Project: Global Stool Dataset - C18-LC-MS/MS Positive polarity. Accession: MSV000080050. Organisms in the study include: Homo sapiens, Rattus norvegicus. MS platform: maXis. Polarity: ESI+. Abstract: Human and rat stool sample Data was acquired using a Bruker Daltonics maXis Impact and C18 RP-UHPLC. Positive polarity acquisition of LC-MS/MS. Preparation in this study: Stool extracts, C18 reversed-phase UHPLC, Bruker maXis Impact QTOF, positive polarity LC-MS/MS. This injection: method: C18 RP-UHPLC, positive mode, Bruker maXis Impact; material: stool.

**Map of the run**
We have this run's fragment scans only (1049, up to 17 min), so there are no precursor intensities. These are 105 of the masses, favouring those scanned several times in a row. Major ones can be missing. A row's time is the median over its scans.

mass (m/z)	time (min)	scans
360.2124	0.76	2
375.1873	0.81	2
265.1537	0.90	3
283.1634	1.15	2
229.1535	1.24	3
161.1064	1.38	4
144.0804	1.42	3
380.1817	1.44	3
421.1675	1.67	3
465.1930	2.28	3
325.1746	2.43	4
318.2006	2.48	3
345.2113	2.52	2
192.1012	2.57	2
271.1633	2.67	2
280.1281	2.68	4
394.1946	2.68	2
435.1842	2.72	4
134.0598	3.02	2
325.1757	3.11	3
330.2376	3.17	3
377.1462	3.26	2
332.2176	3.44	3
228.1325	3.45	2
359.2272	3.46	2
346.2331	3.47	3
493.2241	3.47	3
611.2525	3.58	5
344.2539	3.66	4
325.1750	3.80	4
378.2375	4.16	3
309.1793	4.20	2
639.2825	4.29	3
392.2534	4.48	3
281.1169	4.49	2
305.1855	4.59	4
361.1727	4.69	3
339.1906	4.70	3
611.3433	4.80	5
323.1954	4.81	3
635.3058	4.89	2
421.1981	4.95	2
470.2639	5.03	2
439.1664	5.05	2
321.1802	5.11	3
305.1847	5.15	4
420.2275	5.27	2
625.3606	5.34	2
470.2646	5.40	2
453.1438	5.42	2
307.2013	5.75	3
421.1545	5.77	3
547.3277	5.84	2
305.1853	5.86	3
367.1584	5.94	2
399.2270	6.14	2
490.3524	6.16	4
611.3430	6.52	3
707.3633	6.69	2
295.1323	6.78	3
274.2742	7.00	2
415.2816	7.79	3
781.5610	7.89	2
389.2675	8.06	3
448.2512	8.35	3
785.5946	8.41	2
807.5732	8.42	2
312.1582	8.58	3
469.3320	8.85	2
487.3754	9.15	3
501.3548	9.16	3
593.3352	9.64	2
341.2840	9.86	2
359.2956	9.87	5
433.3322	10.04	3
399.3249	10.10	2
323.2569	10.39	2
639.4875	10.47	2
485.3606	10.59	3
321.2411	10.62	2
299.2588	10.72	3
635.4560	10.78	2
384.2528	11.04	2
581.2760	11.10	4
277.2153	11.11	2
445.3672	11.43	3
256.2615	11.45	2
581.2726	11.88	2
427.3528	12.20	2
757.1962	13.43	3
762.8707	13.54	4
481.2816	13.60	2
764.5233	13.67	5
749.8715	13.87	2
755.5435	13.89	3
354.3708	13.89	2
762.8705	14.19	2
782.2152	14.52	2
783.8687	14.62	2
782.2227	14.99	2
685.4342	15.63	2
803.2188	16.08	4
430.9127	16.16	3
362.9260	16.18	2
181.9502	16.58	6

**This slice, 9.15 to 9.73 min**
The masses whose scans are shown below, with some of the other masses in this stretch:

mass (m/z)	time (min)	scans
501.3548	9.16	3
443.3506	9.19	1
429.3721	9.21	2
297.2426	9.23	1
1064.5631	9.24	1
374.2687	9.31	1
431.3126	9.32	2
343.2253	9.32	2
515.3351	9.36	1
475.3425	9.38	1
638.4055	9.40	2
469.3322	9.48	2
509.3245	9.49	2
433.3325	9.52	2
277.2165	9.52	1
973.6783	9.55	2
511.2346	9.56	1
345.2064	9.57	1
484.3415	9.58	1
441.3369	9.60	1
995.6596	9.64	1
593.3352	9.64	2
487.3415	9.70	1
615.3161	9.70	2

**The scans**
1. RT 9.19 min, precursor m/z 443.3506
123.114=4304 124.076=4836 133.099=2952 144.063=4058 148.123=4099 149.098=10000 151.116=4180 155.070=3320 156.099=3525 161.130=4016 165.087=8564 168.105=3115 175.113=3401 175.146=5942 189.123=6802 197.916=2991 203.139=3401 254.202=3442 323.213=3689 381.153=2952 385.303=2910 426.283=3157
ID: Best ion formula, uncertain: C29H47O3+. Some main peaks are unassigned, so the spectrum may be mixed.

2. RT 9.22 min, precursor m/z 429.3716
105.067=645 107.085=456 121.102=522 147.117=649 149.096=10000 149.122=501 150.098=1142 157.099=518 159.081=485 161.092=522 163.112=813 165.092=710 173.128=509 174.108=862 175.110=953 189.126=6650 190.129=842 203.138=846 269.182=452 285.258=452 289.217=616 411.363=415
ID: Composition C29H49O2+; not identified further.
Peak formulas, by exact mass:
107.085: C8H11+
121.102: C9H13+
147.117: C11H15+
149.096: C10H13O+
159.081: C11H11O+
163.112: C11H15O+
175.110: C12H15O+
189.126: C13H17O+
285.258: C21H33+
289.217: C19H29O2+
411.363: C29H47O+

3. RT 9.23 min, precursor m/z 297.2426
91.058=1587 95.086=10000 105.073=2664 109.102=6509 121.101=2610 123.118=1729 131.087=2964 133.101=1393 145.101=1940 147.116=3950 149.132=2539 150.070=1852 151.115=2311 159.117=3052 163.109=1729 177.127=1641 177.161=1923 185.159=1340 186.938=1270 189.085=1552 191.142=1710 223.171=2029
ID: Composition C18H33O3+; not identified further. Some main peaks are unassigned, so the spectrum may be mixed.

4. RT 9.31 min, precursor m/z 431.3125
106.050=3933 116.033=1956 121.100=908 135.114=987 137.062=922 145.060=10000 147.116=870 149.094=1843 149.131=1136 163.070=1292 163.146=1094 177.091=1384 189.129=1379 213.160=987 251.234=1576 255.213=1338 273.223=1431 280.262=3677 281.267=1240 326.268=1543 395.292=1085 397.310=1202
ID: Ion C22H43N2O6+, likely [M+H]+ of C22H42N2O6; structure open. Class: Carboxylic acids and derivatives.
Peak formulas, by exact mass:
106.050: C3H8NO3+
116.033: C4H6NO3+
121.100: C9H13+
135.114: C5H15N2O2+
145.060: C5H9N2O3+
147.116: C11H15+
177.091: C11H13O2+
213.160: C11H21N2O2+
280.262: C18H34NO+
326.268: C19H36NO3+
395.292: C22H39N2O4+

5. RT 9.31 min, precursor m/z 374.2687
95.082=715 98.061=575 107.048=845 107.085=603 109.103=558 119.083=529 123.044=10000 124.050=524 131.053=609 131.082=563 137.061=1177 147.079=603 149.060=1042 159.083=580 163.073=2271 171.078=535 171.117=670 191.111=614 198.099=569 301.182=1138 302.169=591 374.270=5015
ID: Best ion formula, uncertain: C23H36NO3+. A better scan would help confirm this.
Peak formulas, by exact mass:
107.048: C7H7O+
107.085: C8H11+
123.044: C7H7O2+
137.061: C8H9O2+
147.079: C10H11O+
149.060: C9H9O2+
171.117: C13H15+
374.270: C23H36NO3+ precursor

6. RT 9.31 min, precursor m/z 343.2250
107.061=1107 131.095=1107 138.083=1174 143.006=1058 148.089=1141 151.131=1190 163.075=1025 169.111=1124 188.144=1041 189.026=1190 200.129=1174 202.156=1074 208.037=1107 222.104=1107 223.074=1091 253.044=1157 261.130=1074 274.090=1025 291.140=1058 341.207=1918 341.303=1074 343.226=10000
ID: Best ion formula, uncertain: C20H32NaO3+. Another ion of the same compound would help confirm this. Some main peaks are unassigned, so the spectrum may be mixed.

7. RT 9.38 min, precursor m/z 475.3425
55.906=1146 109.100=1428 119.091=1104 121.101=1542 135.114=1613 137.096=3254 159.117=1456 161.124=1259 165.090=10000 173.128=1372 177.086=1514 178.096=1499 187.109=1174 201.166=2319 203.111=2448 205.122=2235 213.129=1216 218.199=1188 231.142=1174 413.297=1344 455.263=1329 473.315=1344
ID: Best ion formula, uncertain: C29H47O5+. A better scan would help confirm this. Some main peaks are unassigned, so the spectrum may be mixed.

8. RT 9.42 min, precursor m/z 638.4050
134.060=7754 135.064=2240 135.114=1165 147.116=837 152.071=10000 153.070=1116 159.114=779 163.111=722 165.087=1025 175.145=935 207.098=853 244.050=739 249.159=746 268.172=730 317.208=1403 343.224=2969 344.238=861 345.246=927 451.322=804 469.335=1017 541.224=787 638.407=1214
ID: Best ion formula, uncertain: C38H56NO7+.
Peak formulas, by exact mass:
134.060: C8H8NO+
147.116: C11H15+
152.071: C8H10NO2+
153.070: C12H9+
163.111: C11H15O+
343.224: C22H31O3+
344.238: C25H30N+
451.322: C30H43O3+
469.335: C33H43NO+•
638.407: C38H56NO7+ precursor

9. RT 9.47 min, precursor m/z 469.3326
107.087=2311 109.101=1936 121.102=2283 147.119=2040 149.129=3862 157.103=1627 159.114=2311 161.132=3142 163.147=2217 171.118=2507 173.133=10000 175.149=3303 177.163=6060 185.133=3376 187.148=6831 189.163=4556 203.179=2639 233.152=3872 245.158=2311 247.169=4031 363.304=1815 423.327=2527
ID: Composition C30H45O4+; not identified further. Class: Prenol lipids.
Peak formulas, by exact mass:
109.101: C8H13+
121.102: C9H13+
161.132: C12H17+
163.147: C12H19+
171.118: C13H15+
173.133: C13H17+
175.149: C13H19+
177.163: C13H21+
185.133: C14H17+
187.148: C14H19+
189.163: C14H21+
203.179: C15H23+
233.152: C15H21O2+
247.169: C16H23O2+
363.304: C27H39+
423.327: C29H43O2+

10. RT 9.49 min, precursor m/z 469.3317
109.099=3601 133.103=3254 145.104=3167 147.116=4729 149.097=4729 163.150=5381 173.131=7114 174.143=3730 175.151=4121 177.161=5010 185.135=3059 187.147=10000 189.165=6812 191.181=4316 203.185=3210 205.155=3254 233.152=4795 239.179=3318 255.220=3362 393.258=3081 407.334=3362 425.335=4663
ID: Composition C30H45O4+; not identified further. Some main peaks are unassigned, so the spectrum may be mixed.

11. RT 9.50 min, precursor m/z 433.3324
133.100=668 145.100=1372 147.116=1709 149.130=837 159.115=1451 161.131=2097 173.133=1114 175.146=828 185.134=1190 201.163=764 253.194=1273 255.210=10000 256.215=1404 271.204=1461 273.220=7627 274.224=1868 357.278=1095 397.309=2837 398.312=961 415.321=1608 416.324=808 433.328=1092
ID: Ion C27H45O4+, likely [M+H]+ of C27H44O4; structure open.
Peak formulas, by exact mass:
133.100: C10H13+
147.116: C11H15+
159.115: C12H15+
161.131: C12H17+
173.133: C13H17+
201.163: C15H21+
255.210: C19H27+
271.204: C19H27O+
273.220: C19H29O+
357.278: C24H37O2+
397.309: C27H41O2+
415.321: C27H43O3+
433.328: C27H45O4+ precursor

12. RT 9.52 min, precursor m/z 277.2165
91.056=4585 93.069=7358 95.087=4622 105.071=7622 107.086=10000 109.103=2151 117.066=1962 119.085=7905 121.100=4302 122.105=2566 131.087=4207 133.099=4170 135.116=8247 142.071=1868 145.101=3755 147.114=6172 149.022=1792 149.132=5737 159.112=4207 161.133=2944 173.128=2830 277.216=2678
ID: Composition C18H29O2+; not identified further.

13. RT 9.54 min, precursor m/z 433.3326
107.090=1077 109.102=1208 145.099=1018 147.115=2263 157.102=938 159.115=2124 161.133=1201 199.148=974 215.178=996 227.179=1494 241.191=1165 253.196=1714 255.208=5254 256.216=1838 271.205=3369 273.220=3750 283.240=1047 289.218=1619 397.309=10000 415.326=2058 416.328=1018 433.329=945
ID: Composition C27H45O4+; not identified further.
Chance of each structure:
7% CC1CCC(C(C)C2CCC3C4CCC5CC(O)CCC5(C)C4CC(O)C23C)OC1=O as [M+H]+
5% CC(CCCC(C)C1C(O)CC2C3C(O)CC4CC(O)CCC4(C)C3CCC21C)C(=O)O as [M+H-H2O]+
88% something else
Peak formulas, by exact mass:
147.115: C11H15+
157.102: C12H13+
161.133: C12H17+
199.148: C15H19+
215.178: C16H23+
227.179: C17H23+
255.208: C19H27+
271.205: C19H27O+
273.220: C19H29O+
283.240: C21H31+
397.309: C27H41O2+
433.329: C27H45O4+ precursor

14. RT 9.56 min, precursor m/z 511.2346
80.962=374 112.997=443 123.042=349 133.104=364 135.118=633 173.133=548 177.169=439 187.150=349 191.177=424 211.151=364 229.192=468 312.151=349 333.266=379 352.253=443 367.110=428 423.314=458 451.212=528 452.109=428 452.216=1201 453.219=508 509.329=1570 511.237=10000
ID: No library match. No confident formula. Losses from the precursor: C2H4O2 to 451.212. Fragments with one fitting formula: 173.133 C13H17+.

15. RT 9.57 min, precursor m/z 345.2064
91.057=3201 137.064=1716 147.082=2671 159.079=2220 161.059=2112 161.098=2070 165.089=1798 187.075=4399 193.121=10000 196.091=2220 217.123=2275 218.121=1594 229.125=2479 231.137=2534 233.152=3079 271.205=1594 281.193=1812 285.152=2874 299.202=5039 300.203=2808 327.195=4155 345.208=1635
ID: Likely 11-Nor-9-carboxy-.DELTA.9-THC, CCCCCc1cc(O)c2c(c1)OC(C)(C)C1CCC(C(=O)O)=CC21 or a close isomer (C21H28O4, [M+H]+).
Chance of each structure for C21H28O4 [M+H]+:
39% 11-Nor-9-carboxy-.DELTA.9-THC, CCCCCc1cc(O)c2c(c1)OC(C)(C)C1CCC(C(=O)O)=CC21
14% C=C(C)C1CCC(C(=O)O)=CC1c1c(O)cc(CCCCC)cc1O
47% something else
Peak formulas, by exact mass:
159.079: C11H11O+
161.059: C10H9O2+
187.075: C12H11O2+
193.121: C12H17O2+
217.123: C14H17O2+
231.137: C15H19O2+
233.152: C15H21O2+
271.205: C19H27O+
299.202: C20H27O2+
327.195: C21H27O3+
345.208: C21H29O4+ precursor

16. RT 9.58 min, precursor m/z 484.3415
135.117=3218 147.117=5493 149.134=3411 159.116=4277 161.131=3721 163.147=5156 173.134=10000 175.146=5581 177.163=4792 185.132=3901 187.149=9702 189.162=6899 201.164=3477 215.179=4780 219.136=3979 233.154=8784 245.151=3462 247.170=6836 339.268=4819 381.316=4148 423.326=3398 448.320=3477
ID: Ion C30H46NO4+, likely [M+H]+ of C30H45NO4; structure open. Class: Steroids and steroid derivatives. A better scan would help confirm this.
Chance of each structure for C30H45NO4 [M+H]+:
14% CC(CCC(=O)Nc1ccccc1O)C1CCC2C3CCC4CC(O)CCC4(C)C3CC(O)C12C (in silico)
3% CC(CCC(=O)Nc1ccc(O)cc1)C1CCC2C3CCC4CC(O)CCC4(C)C3CC(O)C12C (in silico)
83% something else
Peak formulas, by exact mass:
135.117: C10H15+
147.117: C11H15+
159.116: C12H15+
161.131: C12H17+
163.147: C12H19+
177.163: C13H21+
185.132: C14H17+
187.149: C14H19+
189.162: C14H21+
201.164: C15H21+
215.179: C16H23+
219.136: C14H19O2+
233.154: C15H21O2+
247.170: C16H23O2+
339.268: C24H35O+
381.316: C27H41O+
423.326: C29H43O2+
448.320: C30H42NO2+

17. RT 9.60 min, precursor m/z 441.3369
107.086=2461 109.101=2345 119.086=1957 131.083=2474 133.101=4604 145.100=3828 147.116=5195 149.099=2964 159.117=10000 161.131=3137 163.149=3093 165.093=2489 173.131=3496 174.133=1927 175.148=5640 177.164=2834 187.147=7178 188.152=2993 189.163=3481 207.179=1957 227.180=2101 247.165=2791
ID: Best ion formula, uncertain: C29H45O3+.
Peak formulas, by exact mass:
107.086: C8H11+
109.101: C8H13+
119.086: C9H11+
133.101: C10H13+
145.100: C11H13+
147.116: C11H15+
159.117: C12H15+
161.131: C12H17+
163.149: C12H19+
173.131: C13H17+
175.148: C13H19+
177.164: C13H21+
187.147: C14H19+
189.163: C14H21+
227.180: C17H23+

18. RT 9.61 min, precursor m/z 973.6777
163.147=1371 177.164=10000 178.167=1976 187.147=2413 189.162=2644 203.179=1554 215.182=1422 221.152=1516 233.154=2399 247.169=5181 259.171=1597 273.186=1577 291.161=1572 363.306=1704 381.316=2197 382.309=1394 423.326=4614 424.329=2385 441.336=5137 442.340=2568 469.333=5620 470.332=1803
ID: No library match. No confident formula.

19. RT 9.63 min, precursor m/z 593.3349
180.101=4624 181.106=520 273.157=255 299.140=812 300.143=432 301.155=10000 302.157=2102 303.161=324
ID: Composition C33H45N4O6+; not identified further. Class: Tetrapyrroles and derivatives.
Peak formulas, by exact mass:
180.101: C10H14NO2+
299.140: C17H19N2O3+
300.143: C14H22NO6+
301.155: C17H21N2O3+

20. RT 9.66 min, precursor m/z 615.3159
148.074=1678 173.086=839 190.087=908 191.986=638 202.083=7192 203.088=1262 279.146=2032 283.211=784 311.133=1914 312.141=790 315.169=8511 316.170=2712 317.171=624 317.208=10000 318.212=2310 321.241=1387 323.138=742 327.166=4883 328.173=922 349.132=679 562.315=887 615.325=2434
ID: Ion C33H44N4NaO6+, likely [M+Na]+ of C33H44N4O6; structure open. Class: Tetrapyrroles and derivatives. A better scan would help confirm this.
Chance of each structure for C33H44N4O6 [M+Na]+:
13% C=CC1=C(C)C(Cc2[nH]c(CC3=C(CCC(=O)O)C(C)C(=CC4NC(=O)C(C)C4CC)N3)c(CCC(=O)O)c2C)NC1=O
87% something else
Peak formulas, by exact mass:
312.141: C13H23NNaO6+
349.132: C22H18N2NaO+

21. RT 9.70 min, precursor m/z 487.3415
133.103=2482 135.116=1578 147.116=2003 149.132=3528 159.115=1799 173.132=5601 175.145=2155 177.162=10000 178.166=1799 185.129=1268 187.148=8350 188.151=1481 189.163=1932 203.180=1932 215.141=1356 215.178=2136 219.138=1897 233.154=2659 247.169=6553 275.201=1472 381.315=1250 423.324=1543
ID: Ion C30H47O5+, likely [M+H]+ of C30H46O5; structure open. Class: Prenol lipids.
Peak formulas, by exact mass:
135.116: C10H15+
147.116: C11H15+
149.132: C11H17+
173.132: C13H17+
177.162: C13H21+
187.148: C14H19+
189.163: C14H21+
203.180: C15H23+
215.141: C15H19O+
215.178: C16H23+
219.138: C14H19O2+
233.154: C15H21O2+
247.169: C16H23O2+
275.201: C18H27O2+
381.315: C27H41O+
423.324: C29H43O2+

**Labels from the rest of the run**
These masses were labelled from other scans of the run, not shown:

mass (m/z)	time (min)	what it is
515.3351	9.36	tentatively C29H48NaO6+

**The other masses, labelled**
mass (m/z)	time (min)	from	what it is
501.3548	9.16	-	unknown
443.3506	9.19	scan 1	tentatively C29H47O3+ (the spectrum may be mixed)
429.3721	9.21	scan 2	C29H49O2+
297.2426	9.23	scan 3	probably C18H33O3+ (the spectrum may be mixed)
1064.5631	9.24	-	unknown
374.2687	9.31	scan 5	tentatively C23H36NO3+
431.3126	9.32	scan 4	probably C22H42N2O6 [M+H]+
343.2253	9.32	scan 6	tentatively C20H32NaO3+ (the spectrum may be mixed)
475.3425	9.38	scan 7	tentatively C29H47O5+ (the spectrum may be mixed)
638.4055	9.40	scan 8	tentatively C38H56NO7+
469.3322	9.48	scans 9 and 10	C30H45O4+
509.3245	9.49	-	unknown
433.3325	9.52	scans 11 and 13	probably C27H44O4 [M+H]+
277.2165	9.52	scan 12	probably C18H29O2+
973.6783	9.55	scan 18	unknown
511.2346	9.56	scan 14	unknown
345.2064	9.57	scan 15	likely 11-Nor-9-carboxy-.DELTA.9-THC or an isomer, C21H28O4 [M+H]+
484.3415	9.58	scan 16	probably C30H45NO4 [M+H]+
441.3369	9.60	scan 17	tentatively C29H45O3+
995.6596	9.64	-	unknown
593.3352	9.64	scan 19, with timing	probably [M+H]+ of the molecule that gives 615.3161 (C33H44N4O6)
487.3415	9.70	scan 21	probably C30H46O5 [M+H]+
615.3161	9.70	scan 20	probably C33H44N4O6 [M+Na]+

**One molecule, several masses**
- At 9.70 min, 2 masses probably come from one molecule, C33H44N4O6: 615.3161 [M+Na]+ and 593.3352 [M+H]+.